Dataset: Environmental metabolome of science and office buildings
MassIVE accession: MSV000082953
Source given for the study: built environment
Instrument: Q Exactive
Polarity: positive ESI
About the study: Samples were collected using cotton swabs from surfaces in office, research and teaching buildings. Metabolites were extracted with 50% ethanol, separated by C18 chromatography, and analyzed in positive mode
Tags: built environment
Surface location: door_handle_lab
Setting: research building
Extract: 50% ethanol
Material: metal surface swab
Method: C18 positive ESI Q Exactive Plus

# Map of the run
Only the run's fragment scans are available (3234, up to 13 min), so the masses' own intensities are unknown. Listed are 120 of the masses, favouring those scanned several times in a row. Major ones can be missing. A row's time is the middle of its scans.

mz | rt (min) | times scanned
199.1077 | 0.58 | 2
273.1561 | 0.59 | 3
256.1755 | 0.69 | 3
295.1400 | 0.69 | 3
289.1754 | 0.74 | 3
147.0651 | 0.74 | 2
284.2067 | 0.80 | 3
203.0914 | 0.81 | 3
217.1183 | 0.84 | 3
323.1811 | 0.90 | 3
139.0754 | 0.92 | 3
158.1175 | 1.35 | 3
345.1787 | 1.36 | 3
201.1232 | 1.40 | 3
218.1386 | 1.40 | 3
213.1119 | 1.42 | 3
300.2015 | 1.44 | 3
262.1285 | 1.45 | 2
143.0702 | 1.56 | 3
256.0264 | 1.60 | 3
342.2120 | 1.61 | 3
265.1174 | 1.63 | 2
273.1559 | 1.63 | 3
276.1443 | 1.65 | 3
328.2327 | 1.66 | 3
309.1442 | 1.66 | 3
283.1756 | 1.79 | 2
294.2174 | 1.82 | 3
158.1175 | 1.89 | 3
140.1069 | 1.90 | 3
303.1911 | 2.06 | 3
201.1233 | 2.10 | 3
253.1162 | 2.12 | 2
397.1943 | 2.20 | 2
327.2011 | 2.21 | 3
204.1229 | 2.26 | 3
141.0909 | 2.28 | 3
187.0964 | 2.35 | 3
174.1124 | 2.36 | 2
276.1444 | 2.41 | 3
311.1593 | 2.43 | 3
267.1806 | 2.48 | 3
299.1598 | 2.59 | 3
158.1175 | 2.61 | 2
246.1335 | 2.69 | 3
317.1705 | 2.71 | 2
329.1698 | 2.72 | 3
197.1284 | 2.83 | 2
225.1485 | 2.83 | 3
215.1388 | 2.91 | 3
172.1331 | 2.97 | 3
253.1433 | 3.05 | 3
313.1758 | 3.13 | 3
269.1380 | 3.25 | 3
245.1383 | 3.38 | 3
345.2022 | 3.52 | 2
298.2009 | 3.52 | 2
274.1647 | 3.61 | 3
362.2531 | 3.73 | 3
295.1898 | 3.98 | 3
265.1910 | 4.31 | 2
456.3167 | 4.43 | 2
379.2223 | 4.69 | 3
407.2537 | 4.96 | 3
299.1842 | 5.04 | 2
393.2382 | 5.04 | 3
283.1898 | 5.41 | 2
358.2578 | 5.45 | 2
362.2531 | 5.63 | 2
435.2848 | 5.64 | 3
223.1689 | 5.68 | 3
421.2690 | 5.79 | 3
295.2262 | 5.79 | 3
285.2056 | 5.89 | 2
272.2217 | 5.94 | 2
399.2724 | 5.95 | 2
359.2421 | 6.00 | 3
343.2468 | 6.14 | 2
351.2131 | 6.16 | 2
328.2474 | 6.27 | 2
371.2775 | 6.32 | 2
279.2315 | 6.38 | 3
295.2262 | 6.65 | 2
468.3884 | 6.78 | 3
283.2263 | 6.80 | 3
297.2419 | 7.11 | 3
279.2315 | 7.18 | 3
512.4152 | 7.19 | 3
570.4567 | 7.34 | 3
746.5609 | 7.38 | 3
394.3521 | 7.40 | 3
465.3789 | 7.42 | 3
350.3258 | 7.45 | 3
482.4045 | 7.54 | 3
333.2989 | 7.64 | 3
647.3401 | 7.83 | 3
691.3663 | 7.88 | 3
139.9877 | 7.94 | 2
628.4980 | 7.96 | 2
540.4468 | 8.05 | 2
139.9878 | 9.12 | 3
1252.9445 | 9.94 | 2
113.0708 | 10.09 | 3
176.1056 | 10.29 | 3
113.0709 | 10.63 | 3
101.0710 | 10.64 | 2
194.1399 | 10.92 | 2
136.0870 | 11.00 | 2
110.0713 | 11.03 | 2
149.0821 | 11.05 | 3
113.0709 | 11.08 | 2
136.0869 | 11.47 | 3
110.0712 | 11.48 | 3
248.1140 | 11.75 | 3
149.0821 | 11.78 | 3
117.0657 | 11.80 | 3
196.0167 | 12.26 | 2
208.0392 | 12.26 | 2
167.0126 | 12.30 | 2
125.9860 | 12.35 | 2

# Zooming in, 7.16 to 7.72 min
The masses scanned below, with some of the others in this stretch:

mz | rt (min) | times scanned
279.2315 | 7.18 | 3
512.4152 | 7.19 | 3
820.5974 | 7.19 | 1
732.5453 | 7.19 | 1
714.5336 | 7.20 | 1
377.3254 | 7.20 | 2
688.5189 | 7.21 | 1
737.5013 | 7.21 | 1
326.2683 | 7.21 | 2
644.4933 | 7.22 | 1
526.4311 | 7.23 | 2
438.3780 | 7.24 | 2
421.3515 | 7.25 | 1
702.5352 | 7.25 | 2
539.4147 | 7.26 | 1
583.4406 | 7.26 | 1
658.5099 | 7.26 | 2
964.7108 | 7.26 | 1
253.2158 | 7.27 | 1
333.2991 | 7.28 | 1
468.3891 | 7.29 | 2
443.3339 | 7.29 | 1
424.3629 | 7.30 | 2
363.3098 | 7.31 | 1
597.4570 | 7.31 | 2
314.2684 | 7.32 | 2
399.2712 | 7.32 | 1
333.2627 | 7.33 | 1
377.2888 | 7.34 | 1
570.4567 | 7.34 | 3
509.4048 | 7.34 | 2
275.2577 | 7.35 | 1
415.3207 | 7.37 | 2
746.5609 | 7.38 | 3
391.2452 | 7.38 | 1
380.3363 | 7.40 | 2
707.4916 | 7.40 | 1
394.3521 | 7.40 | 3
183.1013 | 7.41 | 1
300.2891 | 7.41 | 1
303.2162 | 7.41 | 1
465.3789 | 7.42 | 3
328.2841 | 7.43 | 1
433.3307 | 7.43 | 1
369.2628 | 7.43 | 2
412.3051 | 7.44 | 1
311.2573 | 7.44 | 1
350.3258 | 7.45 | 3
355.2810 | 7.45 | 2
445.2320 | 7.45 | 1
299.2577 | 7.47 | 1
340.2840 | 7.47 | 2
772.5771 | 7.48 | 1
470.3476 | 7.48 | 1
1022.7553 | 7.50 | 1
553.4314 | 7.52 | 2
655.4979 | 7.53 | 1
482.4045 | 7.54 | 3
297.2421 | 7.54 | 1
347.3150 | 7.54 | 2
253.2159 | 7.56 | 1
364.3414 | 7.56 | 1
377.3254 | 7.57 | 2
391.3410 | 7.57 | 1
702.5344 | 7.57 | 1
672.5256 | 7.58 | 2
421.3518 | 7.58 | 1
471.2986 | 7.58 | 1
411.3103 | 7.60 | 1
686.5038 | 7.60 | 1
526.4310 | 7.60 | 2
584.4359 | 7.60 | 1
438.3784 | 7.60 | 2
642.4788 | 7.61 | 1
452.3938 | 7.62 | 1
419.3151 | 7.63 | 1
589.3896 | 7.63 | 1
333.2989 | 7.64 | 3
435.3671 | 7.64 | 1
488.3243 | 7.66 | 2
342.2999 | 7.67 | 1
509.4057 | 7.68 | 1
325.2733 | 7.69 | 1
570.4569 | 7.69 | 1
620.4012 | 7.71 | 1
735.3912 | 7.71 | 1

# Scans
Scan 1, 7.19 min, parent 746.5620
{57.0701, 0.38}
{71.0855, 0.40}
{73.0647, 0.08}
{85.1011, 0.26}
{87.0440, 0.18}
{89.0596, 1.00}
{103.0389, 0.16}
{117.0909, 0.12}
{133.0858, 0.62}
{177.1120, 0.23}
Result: Assigned product ions: 133.0858 C6H13O3+, 89.0596 C4H9O2+. Likely formula C37H76O13 ([M+NH4]+, ion C37H80NO13+). Confidence 0.96. Class: Organooxygen compounds.

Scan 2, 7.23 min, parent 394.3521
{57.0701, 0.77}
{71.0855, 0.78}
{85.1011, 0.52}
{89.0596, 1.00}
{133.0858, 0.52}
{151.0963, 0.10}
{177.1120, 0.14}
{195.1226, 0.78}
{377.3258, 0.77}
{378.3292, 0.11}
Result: Fragment formulas: 377.3258 C21H45O5+, 195.1226 C8H19O5+, 71.0855 C5H11+, 57.0701 C4H9+. Likely formula C21H44O5 ([M+NH4]+, ion C21H48NO5+). Confidence 0.98. Class: Organooxygen compounds.

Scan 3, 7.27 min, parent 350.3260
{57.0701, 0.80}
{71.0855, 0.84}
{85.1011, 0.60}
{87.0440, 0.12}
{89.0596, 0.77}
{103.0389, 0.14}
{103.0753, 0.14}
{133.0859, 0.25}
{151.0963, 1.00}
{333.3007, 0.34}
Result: Precursor loses NH3 to 333.3007. Peaks explained: 151.0963 C6H15O4+, 71.0855 C5H11+. Tentatively 2-[2-(2-tridecoxyethoxy)ethoxy]ethanol, CCCCCCCCCCCCCOCCOCCOCCO or a related isomer (C19H40O4, [M+NH4]+). Confidence 0.56. Class: Organooxygen compounds.

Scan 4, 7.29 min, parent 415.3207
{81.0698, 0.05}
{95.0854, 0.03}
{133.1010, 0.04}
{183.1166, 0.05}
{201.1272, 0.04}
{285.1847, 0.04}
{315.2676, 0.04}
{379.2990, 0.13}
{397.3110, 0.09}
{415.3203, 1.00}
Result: Assigned product ions: 397.3110 C27H41O2+, 379.2990 C27H39O+, 183.1166 C14H15+, 81.0698 C6H9+. Likely formula C27H42O3 ([M+H]+, ion C27H43O3+). Confidence 0.84. Class: Steroids and steroid derivatives.

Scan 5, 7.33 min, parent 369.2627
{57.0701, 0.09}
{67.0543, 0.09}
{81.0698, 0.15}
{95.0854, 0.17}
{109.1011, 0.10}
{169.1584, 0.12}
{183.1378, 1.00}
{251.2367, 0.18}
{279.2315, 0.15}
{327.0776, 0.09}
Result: Tentative composition C21H37O5+. This scan alone may not settle the call. Confidence 0.65.

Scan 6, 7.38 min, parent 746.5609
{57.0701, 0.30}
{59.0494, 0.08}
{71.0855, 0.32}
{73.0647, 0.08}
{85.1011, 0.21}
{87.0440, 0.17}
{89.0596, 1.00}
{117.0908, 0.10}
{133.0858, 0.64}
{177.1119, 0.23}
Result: Fragment formulas: 133.0858 C6H13O3+, 89.0596 C4H9O2+. Likely formula C37H76O13 ([M+NH4]+, ion C37H80NO13+). Confidence 0.96. Class: Organooxygen compounds.

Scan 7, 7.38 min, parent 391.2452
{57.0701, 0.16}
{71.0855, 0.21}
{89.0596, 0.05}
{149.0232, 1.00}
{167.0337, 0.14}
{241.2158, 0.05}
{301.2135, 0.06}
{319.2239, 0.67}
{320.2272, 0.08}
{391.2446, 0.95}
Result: Assigned ions: 319.2239 C18H32NaO3+, 149.0232 C8H5O3+. Tentative composition C21H36NaO5+. Confidence 0.83.

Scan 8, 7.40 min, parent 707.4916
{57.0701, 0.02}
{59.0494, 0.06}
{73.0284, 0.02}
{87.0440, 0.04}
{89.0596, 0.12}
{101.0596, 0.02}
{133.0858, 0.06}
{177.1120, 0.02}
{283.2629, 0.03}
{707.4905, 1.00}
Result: Likely formula C35H72O12 ([M+Na]+, ion C35H72NaO12+). Another ion of the same compound would help confirm this. Confidence 0.76.

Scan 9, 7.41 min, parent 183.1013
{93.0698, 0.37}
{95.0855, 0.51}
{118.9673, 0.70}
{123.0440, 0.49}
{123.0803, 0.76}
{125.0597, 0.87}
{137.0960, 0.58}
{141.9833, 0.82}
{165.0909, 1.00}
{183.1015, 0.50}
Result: Ion formula C10H15O3+; adduct and structure open. Confidence 1.00.

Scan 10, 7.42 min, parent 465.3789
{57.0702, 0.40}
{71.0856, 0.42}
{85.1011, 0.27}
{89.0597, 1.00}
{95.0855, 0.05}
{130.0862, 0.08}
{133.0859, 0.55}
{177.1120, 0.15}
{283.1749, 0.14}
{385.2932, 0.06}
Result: Likely formula C25H52O7 ([M+H]+, ion C25H53O7+). Confidence 0.96. Class: Organooxygen compounds.

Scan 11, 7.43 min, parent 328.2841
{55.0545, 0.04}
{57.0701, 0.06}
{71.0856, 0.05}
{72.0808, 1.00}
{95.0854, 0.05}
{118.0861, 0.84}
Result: Likely formula C19H37NO3 ([M+H]+, ion C19H38NO3+). Confidence 0.98. Class: Carboxylic acids and derivatives.

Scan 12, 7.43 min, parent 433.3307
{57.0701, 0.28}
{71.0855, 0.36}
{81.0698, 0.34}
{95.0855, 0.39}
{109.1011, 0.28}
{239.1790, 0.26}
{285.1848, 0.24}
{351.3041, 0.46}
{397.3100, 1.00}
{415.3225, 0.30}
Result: Fragments: 397.3100 C27H41O2+, 95.0855 C7H11+. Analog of cholestan-6-oxo-3,5-diol (LMST01010126) (CC(C)CCCC(C)C1CCC2C3CC(=O)C4(O)CC(O)CCC4(C)C3CCC12C); mass difference +13.9793, +O -H2. Formula C27H44O4, [M+H]+. The scaffold is a hypothesis.

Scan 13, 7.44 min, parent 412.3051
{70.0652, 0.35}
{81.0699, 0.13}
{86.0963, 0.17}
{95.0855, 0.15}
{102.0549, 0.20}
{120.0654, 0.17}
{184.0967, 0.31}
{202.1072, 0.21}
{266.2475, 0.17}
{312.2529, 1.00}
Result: Precursor loses C6H10O4 to 266.2475. Fragments: 312.2529 C18H34NO3+, 202.1072 C9H16NO4+, 184.0967 C9H14NO3+, 70.0652 C4H8N+. Tentative composition C23H42NO5+. Confidence 0.73.

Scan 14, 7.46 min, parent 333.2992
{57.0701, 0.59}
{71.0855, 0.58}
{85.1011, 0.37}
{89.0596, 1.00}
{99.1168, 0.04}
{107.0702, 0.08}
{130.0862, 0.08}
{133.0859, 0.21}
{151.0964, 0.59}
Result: Tentatively 2-[2-(2-tridecoxyethoxy)ethoxy]ethanol, CCCCCCCCCCCCCOCCOCCOCCO or a related isomer (C19H40O4, [M+H]+). Confidence 0.64. Class: Organooxygen compounds.

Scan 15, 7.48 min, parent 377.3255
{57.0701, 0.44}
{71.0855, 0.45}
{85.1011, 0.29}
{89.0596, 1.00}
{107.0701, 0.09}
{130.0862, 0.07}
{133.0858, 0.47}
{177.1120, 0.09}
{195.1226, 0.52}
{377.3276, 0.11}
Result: Tentatively 2-[2-[2-(2-tridecoxyethoxy)ethoxy]ethoxy]ethanol, CCCCCCCCCCCCCOCCOCCOCCOCCO or a related isomer (C21H44O5, [M+H]+). Confidence 0.58. Class: Organooxygen compounds.

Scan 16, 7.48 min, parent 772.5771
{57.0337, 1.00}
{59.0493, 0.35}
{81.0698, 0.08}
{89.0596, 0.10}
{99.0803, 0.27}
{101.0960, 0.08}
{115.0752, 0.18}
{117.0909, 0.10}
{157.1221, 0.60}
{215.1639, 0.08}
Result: Fragment formulas: 157.1221 C9H17O2+, 115.0752 C6H11O2+, 99.0803 C6H11O+, 89.0596 C4H9O2+, 59.0493 C3H7O+, 57.0337 C3H5O+. Likely formula C39H78O13 ([M+NH4]+, ion C39H82NO13+). Confidence 0.82.
Structure candidates for C39H78O13 [M+NH4]+, most likely first: C=CCOCC(C)OCC(C)OCC(C)OCC(C)OCC(C)OCC(C)OCC(C)OCC(C)OCC(C)OCC(C)OCC(C)OCC(C)O (in silico): 0.13; C=CCOC(C)COC(C)COC(C)COC(C)COC(C)COC(C)COC(C)COC(C)COC(C)COC(C)COC(C)COC(C)CO (in silico): 0.06; none of these: 0.81

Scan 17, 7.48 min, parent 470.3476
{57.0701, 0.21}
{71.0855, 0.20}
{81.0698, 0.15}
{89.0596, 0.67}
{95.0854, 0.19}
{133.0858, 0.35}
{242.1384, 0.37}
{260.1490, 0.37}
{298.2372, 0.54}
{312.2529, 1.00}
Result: Fragment formulas: 312.2529 C18H34NO3+, 298.2372 C17H32NO3+, 260.1490 C12H22NO5+, 242.1384 C12H20NO4+, 71.0855 C5H11+, 57.0701 C4H9+. Tentative composition C26H48NO6+. Confidence 0.83.

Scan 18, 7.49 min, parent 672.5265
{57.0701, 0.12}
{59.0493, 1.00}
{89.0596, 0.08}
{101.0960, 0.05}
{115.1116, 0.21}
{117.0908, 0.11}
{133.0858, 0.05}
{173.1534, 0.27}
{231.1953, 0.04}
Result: Fragments: 173.1534 C10H21O2+, 117.0908 C6H13O2+, 115.1116 C7H15O+, 89.0596 C4H9O2+, 59.0493 C3H7O+, 57.0701 C4H9+. Likely formula C34H70O11 ([M+NH4]+, ion C34H74NO11+). Confidence 0.99. Class: Organooxygen compounds.
Structure candidates for C34H70O11 [M+NH4]+, most likely first: CCCCOC(C)COC(C)COC(C)COC(C)COC(C)COC(C)COC(C)COC(C)COC(C)COC(C)CO: 0.20; CCCCOCC(C)OCC(C)OCC(C)OCC(C)OCC(C)OCC(C)OCC(C)OCC(C)OCC(C)OCC(C)O (in silico): 0.18; none of these: 0.62

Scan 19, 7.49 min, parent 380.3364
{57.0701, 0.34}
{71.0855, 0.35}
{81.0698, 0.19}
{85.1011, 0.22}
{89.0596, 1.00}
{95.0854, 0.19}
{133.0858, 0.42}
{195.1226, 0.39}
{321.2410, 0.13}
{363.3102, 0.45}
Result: Precursor loses NH3 to 363.3102. Fragment formulas: 363.3102 C20H43O5+, 195.1226 C8H19O5+, 71.0855 C5H11+, 57.0701 C4H9+. [M+NH4]+ of C20H42O5; probably 3,6,9,12-Tetraoxatetracosan-1-ol, CCCCCCCCCCCCOCCOCCOCCOCCO or a near isomer. Confidence 0.73. Class: Organooxygen compounds.

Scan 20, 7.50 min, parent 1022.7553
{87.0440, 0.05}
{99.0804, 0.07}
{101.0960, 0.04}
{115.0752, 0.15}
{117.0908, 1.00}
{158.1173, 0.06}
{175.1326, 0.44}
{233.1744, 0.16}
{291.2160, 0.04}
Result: Fragments: 233.1744 C12H25O4+, 175.1326 C9H19O3+, 117.0908 C6H13O2+, 115.0752 C6H11O2+. [M+NH4]+ of C51H104O18; best candidate, uncertain: CC(O)COC(C)COC(C)COC(C)COC(C)COC(C)COC(C)COC(C)COC(C)COC(C)COC(C)COC(C)COC(C)COC(C)COC(C)COC(C)COC(C)CO. Confidence 0.60.
Structure candidates for C51H104O18 [M+NH4]+, most likely first: CC(O)COC(C)COC(C)COC(C)COC(C)COC(C)COC(C)COC(C)COC(C)COC(C)COC(C)COC(C)COC(C)COC(C)COC(C)COC(C)COC(C)CO: 0.60; none of these: 0.40

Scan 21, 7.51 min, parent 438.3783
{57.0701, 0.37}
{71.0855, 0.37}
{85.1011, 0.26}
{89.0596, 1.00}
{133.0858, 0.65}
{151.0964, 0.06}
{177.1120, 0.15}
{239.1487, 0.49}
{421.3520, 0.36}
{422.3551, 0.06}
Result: Assigned ions: 239.1487 C10H23O6+, 71.0855 C5H11+. Likely formula C23H48O6 ([M+NH4]+, ion C23H52NO6+). Confidence 0.99. Class: Organooxygen compounds.

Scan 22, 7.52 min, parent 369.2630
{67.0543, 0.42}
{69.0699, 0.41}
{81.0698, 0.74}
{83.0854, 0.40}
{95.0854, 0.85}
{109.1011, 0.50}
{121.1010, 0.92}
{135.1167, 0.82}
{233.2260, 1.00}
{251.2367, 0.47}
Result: Fragment formulas: 233.2260 C17H29+, 121.1010 C9H13+, 95.0854 C7H11+. Tentative composition C21H37O5+. Confidence 0.73.

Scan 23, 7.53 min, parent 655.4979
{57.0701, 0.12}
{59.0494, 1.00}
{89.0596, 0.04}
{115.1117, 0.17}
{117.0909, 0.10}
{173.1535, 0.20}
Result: Elutes with scan 18, and the two masses fit one molecule, C34H70O11, as [M+NH4]+ there and [M+H]+ here. So this ion is probably C34H71O11+.

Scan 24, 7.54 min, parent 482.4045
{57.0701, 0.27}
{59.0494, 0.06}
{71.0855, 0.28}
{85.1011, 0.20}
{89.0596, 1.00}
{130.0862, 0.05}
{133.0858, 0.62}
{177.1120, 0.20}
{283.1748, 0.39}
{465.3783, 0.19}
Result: Precursor loses NH3 to 465.3783. Assigned product ions: 465.3783 C25H53O7+, 283.1748 C12H27O7+, 85.1011 C6H13+, 71.0855 C5H11+, 59.0494 C3H7O+, 57.0701 C4H9+. Likely formula C25H52O7 ([M+NH4]+, ion C25H56NO7+). Confidence 0.86. Class: Organooxygen compounds.
Structure candidates for C25H52O7 [M+NH4]+, most likely first: CCCCCCCCCCCCCOCCOCCOCCOCCOCCOCCO: 0.28; CCCCCCCCCCCC(C)OCCOCCOCCOCCOCCOCCO (in silico): 0.06; none of these: 0.66

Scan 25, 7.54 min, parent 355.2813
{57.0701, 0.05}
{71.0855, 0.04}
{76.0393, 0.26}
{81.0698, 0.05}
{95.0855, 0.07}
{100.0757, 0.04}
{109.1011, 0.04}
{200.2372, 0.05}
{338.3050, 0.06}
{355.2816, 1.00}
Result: This mass peaks at the same time as that of scan 3, and together they fit one molecule, C19H40O4, as [M+NH4]+ there and [M+Na]+ here. The ion is then C19H40NaO4+.

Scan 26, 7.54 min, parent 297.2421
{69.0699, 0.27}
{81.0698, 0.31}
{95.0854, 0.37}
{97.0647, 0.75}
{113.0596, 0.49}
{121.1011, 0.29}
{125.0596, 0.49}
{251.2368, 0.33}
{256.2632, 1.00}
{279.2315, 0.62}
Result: Precursor loses H2O to 279.2315, CH2O2 to 251.2368. Fragment formulas: 279.2315 C18H31O2+, 97.0647 C6H9O+. Ion formula C18H33O3+; adduct and structure open. Confidence 1.00.

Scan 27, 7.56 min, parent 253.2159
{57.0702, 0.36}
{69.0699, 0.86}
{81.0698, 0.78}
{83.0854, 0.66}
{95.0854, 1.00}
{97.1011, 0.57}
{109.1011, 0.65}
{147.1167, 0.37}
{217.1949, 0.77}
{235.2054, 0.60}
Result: Fragment formulas: 217.1949 C16H25+, 95.0854 C7H11+, 81.0698 C6H9+, 69.0699 C5H9+. Ion formula C16H29O2+; adduct and structure open. Confidence 1.00. Class: Fatty Acyls.

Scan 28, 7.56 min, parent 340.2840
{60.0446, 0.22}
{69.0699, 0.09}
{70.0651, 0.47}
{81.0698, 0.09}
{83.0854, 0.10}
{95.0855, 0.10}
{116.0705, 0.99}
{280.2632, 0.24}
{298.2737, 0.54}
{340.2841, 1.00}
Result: Peaks explained: 298.2737 C18H36NO2+, 116.0705 C5H10NO2+, 70.0651 C4H8N+. Ion formula C20H38NO3+; adduct and structure open. Confidence 1.00.

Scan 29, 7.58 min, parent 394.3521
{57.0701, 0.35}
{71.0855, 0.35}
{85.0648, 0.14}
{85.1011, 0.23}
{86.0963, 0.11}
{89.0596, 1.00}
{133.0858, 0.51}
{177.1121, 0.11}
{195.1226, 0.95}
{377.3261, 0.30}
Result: Assigned ions: 377.3261 C21H45O5+, 195.1226 C8H19O5+, 85.1011 C6H13+, 85.0648 C5H9O+, 71.0855 C5H11+, 57.0701 C4H9+. Likely formula C21H44O5 ([M+NH4]+, ion C21H48NO5+). Confidence 0.98. Class: Organooxygen compounds.

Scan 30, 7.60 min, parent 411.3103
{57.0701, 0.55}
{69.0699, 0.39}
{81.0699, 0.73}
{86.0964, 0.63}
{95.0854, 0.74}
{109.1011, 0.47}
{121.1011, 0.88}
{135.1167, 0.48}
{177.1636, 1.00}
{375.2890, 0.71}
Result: Precursor loses 2 H2O to 375.2890. Fragments with one fitting formula: 121.1011 C9H13+, 95.0854 C7H11+, 86.0964 C5H12N+, 81.0699 C6H9+, 57.0701 C4H9+. Possible markers: 86.0964 (leucine or isoleucine immonium). No confident formula. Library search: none.

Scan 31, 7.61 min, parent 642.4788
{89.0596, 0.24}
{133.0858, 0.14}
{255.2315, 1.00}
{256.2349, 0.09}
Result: Fragments: 255.2315 C16H31O2+, 133.0858 C6H13O3+, 89.0596 C4H9O2+. Tentatively CCCCCCCCCCCCCC(=O)OCCOCCOCCOCCOCCOCCOCCOCCOCCO or a related isomer (C32H64O11, [M+NH4]+). Confidence 0.68. Class: Fatty Acyls.

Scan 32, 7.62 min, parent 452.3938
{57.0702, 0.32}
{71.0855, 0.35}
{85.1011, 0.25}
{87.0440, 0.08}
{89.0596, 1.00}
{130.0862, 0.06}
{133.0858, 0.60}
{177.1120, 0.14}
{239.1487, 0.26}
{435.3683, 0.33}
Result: Precursor loses NH3 to 435.3683. Tentatively CCCCCCCCCCCCCCOCCOCCOCCOCCOCCO or a related isomer (C24H50O6, [M+NH4]+). Confidence 0.54. Class: Organooxygen compounds.

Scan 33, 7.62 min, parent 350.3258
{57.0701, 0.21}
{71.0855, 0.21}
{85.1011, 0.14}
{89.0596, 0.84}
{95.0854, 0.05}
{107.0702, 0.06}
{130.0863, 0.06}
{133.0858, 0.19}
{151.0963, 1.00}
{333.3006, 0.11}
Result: Fragment formulas: 333.3006 C19H41O4+, 151.0963 C6H15O4+, 107.0702 C4H11O3+, 85.1011 C6H13+, 71.0855 C5H11+, 57.0701 C4H9+. Tentatively 2-[2-(2-tridecoxyethoxy)ethoxy]ethanol, CCCCCCCCCCCCCOCCOCCOCCO or a related isomer (C19H40O4, [M+NH4]+). Confidence 0.58. Class: Organooxygen compounds.

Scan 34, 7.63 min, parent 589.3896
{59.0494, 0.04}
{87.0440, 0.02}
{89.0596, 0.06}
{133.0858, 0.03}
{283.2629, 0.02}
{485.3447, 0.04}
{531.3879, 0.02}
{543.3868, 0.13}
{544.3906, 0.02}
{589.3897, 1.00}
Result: Likely formula C29H58O10 ([M+Na]+, ion C29H58NaO10+). Confidence 0.82. Class: Carboxylic acids and derivatives. Another ion of the same compound would help confirm this.

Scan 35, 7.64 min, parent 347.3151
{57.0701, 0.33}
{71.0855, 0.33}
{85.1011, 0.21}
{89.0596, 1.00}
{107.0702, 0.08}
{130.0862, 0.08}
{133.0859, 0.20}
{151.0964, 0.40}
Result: Fragment formulas: 151.0964 C6H15O4+, 71.0855 C5H11+, 57.0701 C4H9+. [M+H]+ of C20H42O4; probably 2-[2-(2-tetradecoxyethoxy)ethoxy]ethanol, CCCCCCCCCCCCCCOCCOCCOCCO or a near isomer. Confidence 0.71. Class: Organooxygen compounds.

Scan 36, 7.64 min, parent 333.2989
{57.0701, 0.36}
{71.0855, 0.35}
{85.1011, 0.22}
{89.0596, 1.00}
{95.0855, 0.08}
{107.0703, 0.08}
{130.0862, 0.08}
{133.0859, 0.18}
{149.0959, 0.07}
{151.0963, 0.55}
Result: Tentatively 2-[2-(2-tridecoxyethoxy)ethoxy]ethanol, CCCCCCCCCCCCCOCCOCCOCCO or a related isomer (C19H40O4, [M+H]+). Confidence 0.62. Class: Organooxygen compounds.

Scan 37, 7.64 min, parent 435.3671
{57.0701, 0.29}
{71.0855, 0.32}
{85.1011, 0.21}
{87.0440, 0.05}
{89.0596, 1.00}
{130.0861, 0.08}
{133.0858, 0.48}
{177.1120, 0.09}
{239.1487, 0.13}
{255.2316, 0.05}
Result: Comes out with scan 32, and the two masses fit one molecule, C24H50O6, as [M+NH4]+ there and [M+H]+ here. That would make the ion C24H51O6+.

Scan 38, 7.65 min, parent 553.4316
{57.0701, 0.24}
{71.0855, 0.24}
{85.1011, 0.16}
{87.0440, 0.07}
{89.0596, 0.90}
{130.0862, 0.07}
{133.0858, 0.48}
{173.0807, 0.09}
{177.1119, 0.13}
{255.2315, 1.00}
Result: Likely formula C29H60O9 ([M+H]+, ion C29H61O9+). Confidence 0.83. Class: Organooxygen compounds.
Structure candidates for C29H60O9 [M+H]+, most likely first: CCCCCCCCCCCCCOCCOCCOCCOCCOCCOCCOCCOCCO: 0.28; none of these: 0.72

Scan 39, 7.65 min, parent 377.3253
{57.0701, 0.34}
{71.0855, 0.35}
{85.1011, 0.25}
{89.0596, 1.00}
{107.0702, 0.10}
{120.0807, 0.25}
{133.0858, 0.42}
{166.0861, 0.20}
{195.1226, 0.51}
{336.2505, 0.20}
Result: Assigned product ions: 195.1226 C8H19O5+, 71.0855 C5H11+. C21H45O5+ fits the precursor's mass; [M+H]+ of C21H44O5. Structure not assigned.

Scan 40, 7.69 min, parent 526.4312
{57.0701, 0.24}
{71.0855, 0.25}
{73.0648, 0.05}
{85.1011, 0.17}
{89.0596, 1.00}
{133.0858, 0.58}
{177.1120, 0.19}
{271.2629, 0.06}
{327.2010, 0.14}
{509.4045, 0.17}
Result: Precursor loses NH3 to 509.4045. Assigned product ions: 85.1011 C6H13+, 71.0855 C5H11+, 57.0701 C4H9+. Tentatively CCCCCCCCCCCCCOCCOCCOCCOCCOCCOCCOCCO or a related isomer (C27H56O8, [M+NH4]+). Confidence 0.68. Class: Organooxygen compounds.

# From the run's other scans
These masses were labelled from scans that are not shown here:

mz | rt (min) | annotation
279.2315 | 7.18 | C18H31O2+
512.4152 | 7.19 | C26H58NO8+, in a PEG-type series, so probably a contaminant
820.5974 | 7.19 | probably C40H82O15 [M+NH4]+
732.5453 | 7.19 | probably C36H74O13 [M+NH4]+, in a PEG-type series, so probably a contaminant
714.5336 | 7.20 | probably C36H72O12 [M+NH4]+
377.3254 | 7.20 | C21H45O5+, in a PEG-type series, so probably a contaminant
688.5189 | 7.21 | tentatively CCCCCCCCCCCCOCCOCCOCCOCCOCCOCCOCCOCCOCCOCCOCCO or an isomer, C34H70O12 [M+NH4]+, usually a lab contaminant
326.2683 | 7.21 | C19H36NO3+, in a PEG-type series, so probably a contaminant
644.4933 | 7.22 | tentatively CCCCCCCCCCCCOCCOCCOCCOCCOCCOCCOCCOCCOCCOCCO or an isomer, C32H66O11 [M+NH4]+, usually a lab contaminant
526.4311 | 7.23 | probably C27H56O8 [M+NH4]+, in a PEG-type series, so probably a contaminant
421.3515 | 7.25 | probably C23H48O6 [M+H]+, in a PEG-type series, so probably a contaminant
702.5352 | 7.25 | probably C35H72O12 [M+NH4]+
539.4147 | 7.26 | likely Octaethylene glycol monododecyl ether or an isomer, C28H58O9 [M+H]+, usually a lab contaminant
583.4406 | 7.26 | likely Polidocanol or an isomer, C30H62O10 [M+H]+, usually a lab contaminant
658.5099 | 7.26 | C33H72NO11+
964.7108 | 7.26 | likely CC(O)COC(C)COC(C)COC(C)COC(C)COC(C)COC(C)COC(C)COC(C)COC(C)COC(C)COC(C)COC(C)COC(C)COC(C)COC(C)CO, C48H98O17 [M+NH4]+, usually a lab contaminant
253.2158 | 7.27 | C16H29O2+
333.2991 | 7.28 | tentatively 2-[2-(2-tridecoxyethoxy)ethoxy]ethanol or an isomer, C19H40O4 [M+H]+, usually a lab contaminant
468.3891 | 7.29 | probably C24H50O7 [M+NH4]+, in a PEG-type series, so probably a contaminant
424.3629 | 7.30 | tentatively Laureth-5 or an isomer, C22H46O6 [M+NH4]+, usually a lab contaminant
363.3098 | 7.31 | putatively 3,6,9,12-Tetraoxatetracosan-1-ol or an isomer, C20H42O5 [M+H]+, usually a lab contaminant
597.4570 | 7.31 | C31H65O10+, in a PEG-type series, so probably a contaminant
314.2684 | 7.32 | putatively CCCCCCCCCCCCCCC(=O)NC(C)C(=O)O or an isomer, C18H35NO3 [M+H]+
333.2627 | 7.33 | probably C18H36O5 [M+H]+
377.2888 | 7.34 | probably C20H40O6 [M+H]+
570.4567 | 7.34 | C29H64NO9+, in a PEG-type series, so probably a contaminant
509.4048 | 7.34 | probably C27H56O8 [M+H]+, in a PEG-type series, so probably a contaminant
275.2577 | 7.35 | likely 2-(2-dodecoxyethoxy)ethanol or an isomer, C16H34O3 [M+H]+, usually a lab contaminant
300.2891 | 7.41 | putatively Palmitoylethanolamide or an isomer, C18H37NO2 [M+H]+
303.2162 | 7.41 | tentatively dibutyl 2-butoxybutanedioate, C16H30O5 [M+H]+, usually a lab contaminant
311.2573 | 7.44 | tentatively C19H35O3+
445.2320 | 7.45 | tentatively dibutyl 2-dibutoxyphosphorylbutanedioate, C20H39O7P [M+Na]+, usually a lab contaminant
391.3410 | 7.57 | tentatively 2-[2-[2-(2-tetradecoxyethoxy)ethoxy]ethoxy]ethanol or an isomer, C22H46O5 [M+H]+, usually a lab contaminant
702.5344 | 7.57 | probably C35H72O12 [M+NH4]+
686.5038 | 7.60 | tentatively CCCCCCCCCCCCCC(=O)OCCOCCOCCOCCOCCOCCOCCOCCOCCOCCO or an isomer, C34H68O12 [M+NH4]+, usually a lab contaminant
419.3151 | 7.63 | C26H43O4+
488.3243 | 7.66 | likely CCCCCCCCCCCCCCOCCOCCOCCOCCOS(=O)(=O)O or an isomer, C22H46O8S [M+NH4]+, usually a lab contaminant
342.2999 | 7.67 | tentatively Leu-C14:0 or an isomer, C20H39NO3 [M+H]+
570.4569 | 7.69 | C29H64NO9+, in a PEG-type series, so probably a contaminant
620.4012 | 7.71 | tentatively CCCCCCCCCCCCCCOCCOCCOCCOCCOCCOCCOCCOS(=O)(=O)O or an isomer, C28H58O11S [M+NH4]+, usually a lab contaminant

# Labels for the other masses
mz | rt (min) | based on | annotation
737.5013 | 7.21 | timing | probably [M+Na]+ of the molecule that gives 732.5453 (C36H74O13), in a PEG-type series, so probably a contaminant
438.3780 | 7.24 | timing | probably [M+NH4]+ of the molecule that gives 421.3515 (C23H48O6), in a PEG-type series, so probably a contaminant
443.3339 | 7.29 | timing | probably [M+Na]+ of the molecule that gives 421.3515 (C23H48O6), in a PEG-type series, so probably a contaminant
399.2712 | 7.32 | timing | probably [M+Na]+ of the molecule that gives 377.2888 (C20H40O6)
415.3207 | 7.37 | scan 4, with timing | probably [M+H-H2O]+ of the molecule that gives 433.3307 (C27H44O4)
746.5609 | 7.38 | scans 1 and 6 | probably C37H76O13 [M+NH4]+
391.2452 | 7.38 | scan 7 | tentatively C21H36NaO5+
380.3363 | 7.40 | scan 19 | likely 3,6,9,12-Tetraoxatetracosan-1-ol or an isomer, C20H42O5 [M+NH4]+, usually a lab contaminant
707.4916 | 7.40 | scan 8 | probably C35H72O12 [M+Na]+
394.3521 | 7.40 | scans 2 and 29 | probably C21H44O5 [M+NH4]+, in a PEG-type series, so probably a contaminant
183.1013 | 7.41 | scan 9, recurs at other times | C10H15O3+ (perhaps background, or a peak's tail)
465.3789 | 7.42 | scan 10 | probably C25H52O7 [M+H]+, in a PEG-type series, so probably a contaminant
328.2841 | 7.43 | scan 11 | probably C19H37NO3 [M+H]+
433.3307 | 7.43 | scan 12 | probably C27H44O4 [M+H]+
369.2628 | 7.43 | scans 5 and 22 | tentatively C21H37O5+
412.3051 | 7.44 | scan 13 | tentatively C23H42NO5+
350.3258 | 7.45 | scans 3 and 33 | tentatively 2-[2-(2-tridecoxyethoxy)ethoxy]ethanol or an isomer, C19H40O4 [M+NH4]+, usually a lab contaminant
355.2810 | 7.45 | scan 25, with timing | probably [M+Na]+ of the molecule that gives 350.3258 (tentatively 2-[2-(2-tridecoxyethoxy)ethoxy]ethanol or an isomer), usually a lab contaminant
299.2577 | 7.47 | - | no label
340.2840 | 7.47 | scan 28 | C20H38NO3+
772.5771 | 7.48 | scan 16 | probably C39H78O13 [M+NH4]+
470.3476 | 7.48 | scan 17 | tentatively C26H48NO6+
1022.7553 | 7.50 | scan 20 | tentatively CC(O)COC(C)COC(C)COC(C)COC(C)COC(C)COC(C)COC(C)COC(C)COC(C)COC(C)COC(C)COC(C)COC(C)COC(C)COC(C)COC(C)CO, C51H104O18 [M+NH4]+, usually a lab contaminant
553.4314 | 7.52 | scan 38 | probably C29H60O9 [M+H]+, in a PEG-type series, so probably a contaminant
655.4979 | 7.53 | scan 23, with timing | probably [M+H]+ of the molecule that gives 672.5256 (C34H70O11), in a PEG-type series, so probably a contaminant
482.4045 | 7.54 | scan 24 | probably C25H52O7 [M+NH4]+, in a PEG-type series, so probably a contaminant
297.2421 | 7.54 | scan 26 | C18H33O3+
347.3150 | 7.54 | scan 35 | likely 2-[2-(2-tetradecoxyethoxy)ethoxy]ethanol or an isomer, C20H42O4 [M+H]+, usually a lab contaminant
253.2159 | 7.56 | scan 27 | C16H29O2+
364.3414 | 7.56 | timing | probably [M+NH4]+ of the molecule that gives 347.3150 (likely 2-[2-(2-tetradecoxyethoxy)ethoxy]ethanol or an isomer), usually a lab contaminant
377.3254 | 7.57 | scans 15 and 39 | tentatively 2-[2-[2-(2-tridecoxyethoxy)ethoxy]ethoxy]ethanol or an isomer, C21H44O5 [M+H]+, usually a lab contaminant
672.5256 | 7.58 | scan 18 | probably C34H70O11 [M+NH4]+, in a PEG-type series, so probably a contaminant
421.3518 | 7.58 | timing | probably [M+H]+ of the molecule that gives 438.3784 (C23H48O6), in a PEG-type series, so probably a contaminant
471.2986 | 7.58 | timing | probably [M+H]+ of the molecule that gives 488.3243 (likely CCCCCCCCCCCCCCOCCOCCOCCOCCOS(=O)(=O)O or an isomer), usually a lab contaminant
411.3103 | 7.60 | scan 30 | no label
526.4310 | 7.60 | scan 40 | tentatively CCCCCCCCCCCCCOCCOCCOCCOCCOCCOCCOCCO or an isomer, C27H56O8 [M+NH4]+, usually a lab contaminant
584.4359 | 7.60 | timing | probably [M+NH4]+ of the molecule that gives 589.3896 (C29H58O10)
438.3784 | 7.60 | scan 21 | probably C23H48O6 [M+NH4]+, in a PEG-type series, so probably a contaminant
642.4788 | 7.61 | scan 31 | tentatively CCCCCCCCCCCCCC(=O)OCCOCCOCCOCCOCCOCCOCCOCCOCCO or an isomer, C32H64O11 [M+NH4]+, usually a lab contaminant
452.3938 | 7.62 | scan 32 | tentatively CCCCCCCCCCCCCCOCCOCCOCCOCCOCCO or an isomer, C24H50O6 [M+NH4]+, usually a lab contaminant
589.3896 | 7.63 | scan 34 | probably C29H58O10 [M+Na]+
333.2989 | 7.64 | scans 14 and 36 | tentatively 2-[2-(2-tridecoxyethoxy)ethoxy]ethanol or an isomer, C19H40O4 [M+H]+, usually a lab contaminant
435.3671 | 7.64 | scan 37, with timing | probably [M+H]+ of the molecule that gives 452.3938 (tentatively CCCCCCCCCCCCCCOCCOCCOCCOCCOCCO or an isomer), usually a lab contaminant
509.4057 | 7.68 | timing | probably [M+H]+ of the molecule that gives 526.4310 (tentatively CCCCCCCCCCCCCOCCOCCOCCOCCOCCOCCOCCO or an isomer), usually a lab contaminant
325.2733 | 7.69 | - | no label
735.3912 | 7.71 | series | likely a PEG-type polymer or detergent, one of a series 44.026 Da apart in neutral mass

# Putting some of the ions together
- At 7.19 min, 2 masses probably come from one molecule, C36H74O13, in a PEG-type series, so probably a contaminant: 732.5453 [M+NH4]+ and 737.5013 [M+Na]+.
- At 7.25 min, 3 masses probably come from one molecule, C23H48O6, in a PEG-type series, so probably a contaminant: 421.3515 [M+H]+, 443.3339 [M+Na]+ and 438.3780 [M+NH4]+.
- At 7.34 min, 2 masses probably come from one molecule, C20H40O6: 377.2888 [M+H]+ and 399.2712 [M+Na]+.
- At 7.43 min, 2 masses probably come from one molecule, C27H44O4: 433.3307 [M+H]+ and 415.3207 [M+H-H2O]+.
- At 7.45 min, 2 masses probably come from one molecule, tentatively 2-[2-(2-tridecoxyethoxy)ethoxy]ethanol or an isomer (C19H40O4), usually a lab contaminant: 350.3258 [M+NH4]+ and 355.2810 [M+Na]+.
- At 7.54 min, 2 masses probably come from one molecule, likely 2-[2-(2-tetradecoxyethoxy)ethoxy]ethanol or an isomer (C20H42O4), usually a lab contaminant: 347.3150 [M+H]+ and 364.3414 [M+NH4]+.
- At 7.58 min, 2 masses probably come from one molecule, C34H70O11, in a PEG-type series, so probably a contaminant: 672.5256 [M+NH4]+ and 655.4979 [M+H]+.
- At 7.60 min, 2 masses probably come from one molecule, tentatively CCCCCCCCCCCCCOCCOCCOCCOCCOCCOCCOCCO or an isomer (C27H56O8), usually a lab contaminant: 526.4310 [M+NH4]+ and 509.4057 [M+H]+.
- At 7.60 min, 2 masses probably come from one molecule, C23H48O6, in a PEG-type series, so probably a contaminant: 438.3784 [M+NH4]+ and 421.3518 [M+H]+.
- At 7.62 min, 2 masses probably come from one molecule, tentatively CCCCCCCCCCCCCCOCCOCCOCCOCCOCCO or an isomer (C24H50O6), usually a lab contaminant: 452.3938 [M+NH4]+ and 435.3671 [M+H]+.
- At 7.63 min, 2 masses probably come from one molecule, C29H58O10: 589.3896 [M+Na]+ and 584.4359 [M+NH4]+.
- At 7.66 min, 2 masses probably come from one molecule, likely CCCCCCCCCCCCCCOCCOCCOCCOCCOS(=O)(=O)O or an isomer (C22H46O8S), usually a lab contaminant: 488.3243 [M+NH4]+ and 471.2986 [M+H]+.